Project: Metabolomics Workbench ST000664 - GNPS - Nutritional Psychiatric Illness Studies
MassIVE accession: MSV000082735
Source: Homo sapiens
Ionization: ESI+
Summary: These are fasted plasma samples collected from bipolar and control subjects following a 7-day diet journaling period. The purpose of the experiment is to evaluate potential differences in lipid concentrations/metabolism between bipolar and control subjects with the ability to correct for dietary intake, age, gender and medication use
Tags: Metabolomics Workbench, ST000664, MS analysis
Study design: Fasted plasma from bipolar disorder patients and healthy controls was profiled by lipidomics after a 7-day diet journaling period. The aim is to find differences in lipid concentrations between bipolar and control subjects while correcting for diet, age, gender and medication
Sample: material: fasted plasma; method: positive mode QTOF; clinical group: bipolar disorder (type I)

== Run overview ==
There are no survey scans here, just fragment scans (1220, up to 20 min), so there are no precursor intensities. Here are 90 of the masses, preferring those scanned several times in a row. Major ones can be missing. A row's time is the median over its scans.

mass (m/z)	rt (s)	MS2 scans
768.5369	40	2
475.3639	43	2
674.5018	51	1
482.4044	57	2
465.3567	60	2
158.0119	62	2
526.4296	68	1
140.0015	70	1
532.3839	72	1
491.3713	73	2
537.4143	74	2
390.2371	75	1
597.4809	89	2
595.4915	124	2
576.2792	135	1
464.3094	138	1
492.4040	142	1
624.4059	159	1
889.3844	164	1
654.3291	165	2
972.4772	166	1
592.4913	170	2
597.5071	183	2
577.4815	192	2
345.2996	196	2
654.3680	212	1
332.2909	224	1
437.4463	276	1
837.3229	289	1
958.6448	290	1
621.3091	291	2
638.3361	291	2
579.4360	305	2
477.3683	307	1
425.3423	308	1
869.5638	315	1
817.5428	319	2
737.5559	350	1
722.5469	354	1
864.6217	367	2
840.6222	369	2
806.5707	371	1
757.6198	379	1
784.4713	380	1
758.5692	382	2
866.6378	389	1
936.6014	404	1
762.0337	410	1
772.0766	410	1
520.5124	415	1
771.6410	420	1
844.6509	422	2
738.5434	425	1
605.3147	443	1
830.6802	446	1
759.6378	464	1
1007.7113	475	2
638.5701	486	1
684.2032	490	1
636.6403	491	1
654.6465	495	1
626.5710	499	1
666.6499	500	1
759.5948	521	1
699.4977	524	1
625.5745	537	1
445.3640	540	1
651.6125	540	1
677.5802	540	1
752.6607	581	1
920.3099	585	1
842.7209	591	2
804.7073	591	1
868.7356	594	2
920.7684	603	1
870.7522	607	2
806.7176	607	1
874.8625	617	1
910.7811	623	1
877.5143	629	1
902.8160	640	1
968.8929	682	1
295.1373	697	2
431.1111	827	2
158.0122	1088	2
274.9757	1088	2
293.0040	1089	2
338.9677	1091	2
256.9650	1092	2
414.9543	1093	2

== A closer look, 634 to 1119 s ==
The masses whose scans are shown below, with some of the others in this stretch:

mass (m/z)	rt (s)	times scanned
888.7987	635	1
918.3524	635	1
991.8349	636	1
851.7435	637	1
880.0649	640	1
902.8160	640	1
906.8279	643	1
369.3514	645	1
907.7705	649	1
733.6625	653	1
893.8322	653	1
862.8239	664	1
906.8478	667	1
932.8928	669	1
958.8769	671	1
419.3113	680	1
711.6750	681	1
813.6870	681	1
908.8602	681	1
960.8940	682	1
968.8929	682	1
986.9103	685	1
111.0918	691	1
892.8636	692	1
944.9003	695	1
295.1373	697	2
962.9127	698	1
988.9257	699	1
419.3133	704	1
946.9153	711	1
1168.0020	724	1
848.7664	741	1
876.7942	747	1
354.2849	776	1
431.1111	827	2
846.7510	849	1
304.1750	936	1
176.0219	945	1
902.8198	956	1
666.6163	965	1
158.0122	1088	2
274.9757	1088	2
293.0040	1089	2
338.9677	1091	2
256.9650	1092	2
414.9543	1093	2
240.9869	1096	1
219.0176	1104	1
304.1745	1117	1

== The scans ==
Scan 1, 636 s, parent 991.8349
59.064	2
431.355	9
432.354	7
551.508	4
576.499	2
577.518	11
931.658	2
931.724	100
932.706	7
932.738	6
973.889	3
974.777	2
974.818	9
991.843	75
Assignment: Ion formula probably C63H111N2O6+. Another ion of the same compound would help confirm this. Much of the strong signal is not assigned to this ion.

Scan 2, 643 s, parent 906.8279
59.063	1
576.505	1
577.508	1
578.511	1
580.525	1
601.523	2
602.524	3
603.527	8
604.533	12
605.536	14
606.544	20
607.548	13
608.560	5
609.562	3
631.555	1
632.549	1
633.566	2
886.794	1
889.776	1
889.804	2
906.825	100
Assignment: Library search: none. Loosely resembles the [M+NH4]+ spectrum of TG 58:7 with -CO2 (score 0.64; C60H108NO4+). Formula: undetermined. Mass differences fit NH3 to 889.804.

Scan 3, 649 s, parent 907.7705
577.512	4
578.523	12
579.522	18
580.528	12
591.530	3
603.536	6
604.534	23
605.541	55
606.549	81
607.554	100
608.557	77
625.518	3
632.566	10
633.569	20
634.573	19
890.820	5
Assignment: Ion formula C57H104NaO6+; adduct and structure open. Another ion of the same compound would help confirm this.

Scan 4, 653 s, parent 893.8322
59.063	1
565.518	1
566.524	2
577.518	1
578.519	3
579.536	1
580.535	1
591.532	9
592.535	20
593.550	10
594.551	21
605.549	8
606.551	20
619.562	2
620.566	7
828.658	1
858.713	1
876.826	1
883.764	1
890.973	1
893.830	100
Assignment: Ion formula C56H110NO6+; adduct and structure open. What was isolated is the M+1 isotope of that ion.

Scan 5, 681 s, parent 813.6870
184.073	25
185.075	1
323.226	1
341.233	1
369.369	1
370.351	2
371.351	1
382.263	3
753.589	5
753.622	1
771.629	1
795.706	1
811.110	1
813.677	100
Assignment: Level 3: SM 42:2;O2 | C47H93N2O6P | [M+H]+. Only the total of carbons and double bonds is known.
Annotated peaks: 184.073: C5H15NO4P+ | 371.351: C23H47O3+ | 813.677: precursor

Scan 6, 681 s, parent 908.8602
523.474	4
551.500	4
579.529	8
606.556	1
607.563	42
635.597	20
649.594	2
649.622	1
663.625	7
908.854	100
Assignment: Lipid: TG 54:0 (C57H110O6, [M+NH4]+). Only the total of carbons and double bonds is known.
Annotated peaks: 523.474: C33H63O4+ | 607.563: C39H75O4+ | 635.597: C41H79O4+

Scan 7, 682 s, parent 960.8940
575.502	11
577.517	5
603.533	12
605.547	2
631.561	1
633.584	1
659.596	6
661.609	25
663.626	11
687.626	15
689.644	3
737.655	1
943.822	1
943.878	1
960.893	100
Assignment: [M+NH4]+ of TG 58:2, C61H114O6 (rule-based lipid annotation). Sum composition; the individual chains are not resolved.
Annotated peaks: 575.502: C37H67O4+ | 577.517: C37H69O4+ | 603.533: C39H71O4+ | 659.596: C43H79O4+ | 663.626: C43H83O4+ | 687.626: C45H83O4+ | 689.644: C45H85O4+ | 960.893: precursor

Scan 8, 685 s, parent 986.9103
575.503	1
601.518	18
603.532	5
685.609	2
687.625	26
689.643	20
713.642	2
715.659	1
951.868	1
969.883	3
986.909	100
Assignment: triacylglycerol; TG 60:3; C63H116O6; [M+NH4]+. Only the total of carbons and double bonds is known.
Annotated peaks: 575.503: C37H67O4+ | 601.518: C39H69O4+ | 603.532: C39H71O4+ | 689.643: C45H85O4+ | 713.642: C47H85O4+ | 969.883: C63H117O6+ loss of NH3 | 986.909: precursor

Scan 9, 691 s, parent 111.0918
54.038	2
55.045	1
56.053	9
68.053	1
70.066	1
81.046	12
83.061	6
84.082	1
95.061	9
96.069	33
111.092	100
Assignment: Ion formula C6H11N2+; adduct and structure open.
Annotated peaks: 81.046: C4H5N2+ loss of C2H6 | 83.061: C4H7N2+ loss of C2H4 | 95.061: C5H7N2+ loss of CH4 | 111.092: precursor

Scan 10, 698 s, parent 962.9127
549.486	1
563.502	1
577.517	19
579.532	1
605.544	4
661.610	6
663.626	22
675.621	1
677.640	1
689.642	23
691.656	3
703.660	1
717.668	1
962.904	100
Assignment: Level 3: TG 58:1 | C61H116O6 | [M+NH4]+.
Annotated peaks: 549.486: C35H65O4+ | 577.517: C37H69O4+ | 661.610: C43H81O4+ | 663.626: C43H83O4+ | 689.642: C45H85O4+ | 962.904: precursor

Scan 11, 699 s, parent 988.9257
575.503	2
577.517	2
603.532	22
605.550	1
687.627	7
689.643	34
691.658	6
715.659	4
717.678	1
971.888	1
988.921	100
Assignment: triacylglycerol; TG 60:2; C63H118O6; [M+NH4]+. Sum composition; the individual chains are not resolved.
Annotated peaks: 575.503: C37H67O4+ | 577.517: C37H69O4+ | 603.532: C39H71O4+ | 687.627: C45H83O4+ | 689.643: C45H85O4+ | 691.658: C45H87O4+ | 715.659: C47H87O4+ | 988.921: precursor

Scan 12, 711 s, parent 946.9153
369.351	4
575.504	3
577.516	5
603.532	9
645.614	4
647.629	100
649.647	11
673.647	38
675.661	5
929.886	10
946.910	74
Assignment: [M+NH4]+ of C61H116O5. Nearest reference: TG O-58:2; the fit is partial. (ether triacylglycerol).
Annotated peaks: 673.647: C45H85O3+ | 929.886: C61H117O5+ loss of NH3 | 946.910: precursor

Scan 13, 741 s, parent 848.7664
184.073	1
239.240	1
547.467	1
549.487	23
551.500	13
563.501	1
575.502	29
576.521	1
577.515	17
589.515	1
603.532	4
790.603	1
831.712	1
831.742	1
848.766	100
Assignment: [M+NH4]+ of TG 50:2, C53H98O6 (rule-based lipid annotation).
Annotated peaks: 549.487: C35H65O4+ | 563.501: C36H67O4+ | 575.502: C37H67O4+ | 603.532: C39H71O4+ | 848.766: precursor

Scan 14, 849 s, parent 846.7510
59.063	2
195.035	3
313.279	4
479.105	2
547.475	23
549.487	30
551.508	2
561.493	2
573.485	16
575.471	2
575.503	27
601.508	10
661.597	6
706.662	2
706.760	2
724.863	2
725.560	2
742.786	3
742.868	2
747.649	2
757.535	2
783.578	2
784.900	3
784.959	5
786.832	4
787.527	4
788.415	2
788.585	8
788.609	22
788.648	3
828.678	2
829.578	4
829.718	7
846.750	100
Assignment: Ion formula C53H100NO6+; adduct and structure open. Class: Glycerolipids.
Annotated peaks: 547.475: C35H63O4+ | 549.487: C35H65O4+ | 573.485: C37H65O4+ | 575.471: C36H63O5+ | 575.503: C37H67O4+ | 601.508: C38H67NO4+• | 747.649: C47H87O6+ loss of C6H13N | 846.750: precursor

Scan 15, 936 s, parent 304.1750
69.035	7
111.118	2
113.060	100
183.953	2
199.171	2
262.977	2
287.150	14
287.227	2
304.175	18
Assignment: Ion formula C14H26NO6+; adduct and structure open. Class: Carboxylic acids and derivatives.
Annotated peaks: 113.060: C6H9O2+ | 287.150: C14H23O6+ loss of NH3 | 304.175: precursor

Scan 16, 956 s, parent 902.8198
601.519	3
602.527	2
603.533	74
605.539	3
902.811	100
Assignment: [M+NH4]+ of TG 54:3, C57H104O6 (rule-based lipid annotation). Only the total of carbons and double bonds is known.
Annotated peaks: 603.533: C39H71O4+ | 902.811: precursor

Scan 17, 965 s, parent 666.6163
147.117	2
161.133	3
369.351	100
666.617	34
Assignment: cholesteryl ester; CE 18:2; C45H76O2; [M+NH4]+. Double-bond position and branching are not determined.
Annotated peaks: 369.351: C27H45+ | 666.617: precursor

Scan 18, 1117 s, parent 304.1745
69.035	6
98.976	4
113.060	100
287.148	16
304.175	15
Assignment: Ion formula C14H26NO6+; adduct and structure open. Class: Carboxylic acids and derivatives.
Annotated peaks: 113.060: C6H9O2+ | 287.148: C14H23O6+ loss of NH3 | 304.175: precursor

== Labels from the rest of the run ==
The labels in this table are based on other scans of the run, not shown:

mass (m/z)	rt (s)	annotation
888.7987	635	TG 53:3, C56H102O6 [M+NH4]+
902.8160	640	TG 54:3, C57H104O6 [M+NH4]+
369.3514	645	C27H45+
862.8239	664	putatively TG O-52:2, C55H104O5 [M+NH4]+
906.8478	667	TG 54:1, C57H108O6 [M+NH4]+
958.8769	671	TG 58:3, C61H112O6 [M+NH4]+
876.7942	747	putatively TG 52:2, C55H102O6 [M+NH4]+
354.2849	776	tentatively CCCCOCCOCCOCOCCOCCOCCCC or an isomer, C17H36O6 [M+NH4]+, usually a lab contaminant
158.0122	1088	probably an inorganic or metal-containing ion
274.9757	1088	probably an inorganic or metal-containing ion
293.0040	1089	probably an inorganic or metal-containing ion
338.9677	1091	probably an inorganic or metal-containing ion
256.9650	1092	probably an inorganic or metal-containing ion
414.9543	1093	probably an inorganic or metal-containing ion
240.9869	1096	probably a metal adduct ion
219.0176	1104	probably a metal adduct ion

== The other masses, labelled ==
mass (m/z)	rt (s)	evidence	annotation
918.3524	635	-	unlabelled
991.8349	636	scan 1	tentatively C63H111N2O6+ (the spectrum may be mixed)
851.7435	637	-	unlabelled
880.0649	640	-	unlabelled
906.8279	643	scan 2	unlabelled
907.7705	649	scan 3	probably C57H104NaO6+
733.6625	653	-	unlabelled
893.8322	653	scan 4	perhaps an isotope peak of C56H110NO6+
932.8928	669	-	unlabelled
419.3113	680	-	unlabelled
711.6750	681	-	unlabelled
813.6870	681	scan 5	SM 42:2;O2, C47H93N2O6P [M+H]+
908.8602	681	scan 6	TG 54:0, C57H110O6 [M+NH4]+
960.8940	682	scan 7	TG 58:2, C61H114O6 [M+NH4]+
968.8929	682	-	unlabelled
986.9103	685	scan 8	TG 60:3, C63H116O6 [M+NH4]+
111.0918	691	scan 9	C6H11N2+
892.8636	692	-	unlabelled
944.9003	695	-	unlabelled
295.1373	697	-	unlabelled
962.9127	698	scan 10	TG 58:1, C61H116O6 [M+NH4]+
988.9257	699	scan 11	TG 60:2, C63H118O6 [M+NH4]+
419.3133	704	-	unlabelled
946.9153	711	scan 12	tentatively TG O-58:2 or an isomer, C61H116O5 [M+NH4]+
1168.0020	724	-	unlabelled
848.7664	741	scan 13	TG 50:2, C53H98O6 [M+NH4]+
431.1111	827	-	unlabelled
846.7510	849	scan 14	C53H100NO6+
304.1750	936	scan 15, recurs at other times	C14H26NO6+ (perhaps background, or a peak's tail)
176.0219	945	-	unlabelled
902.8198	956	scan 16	TG 54:3, C57H104O6 [M+NH4]+
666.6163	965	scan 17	CE 18:2, C45H76O2 [M+NH4]+
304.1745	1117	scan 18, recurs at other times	C14H26NO6+ (perhaps background, or a peak's tail)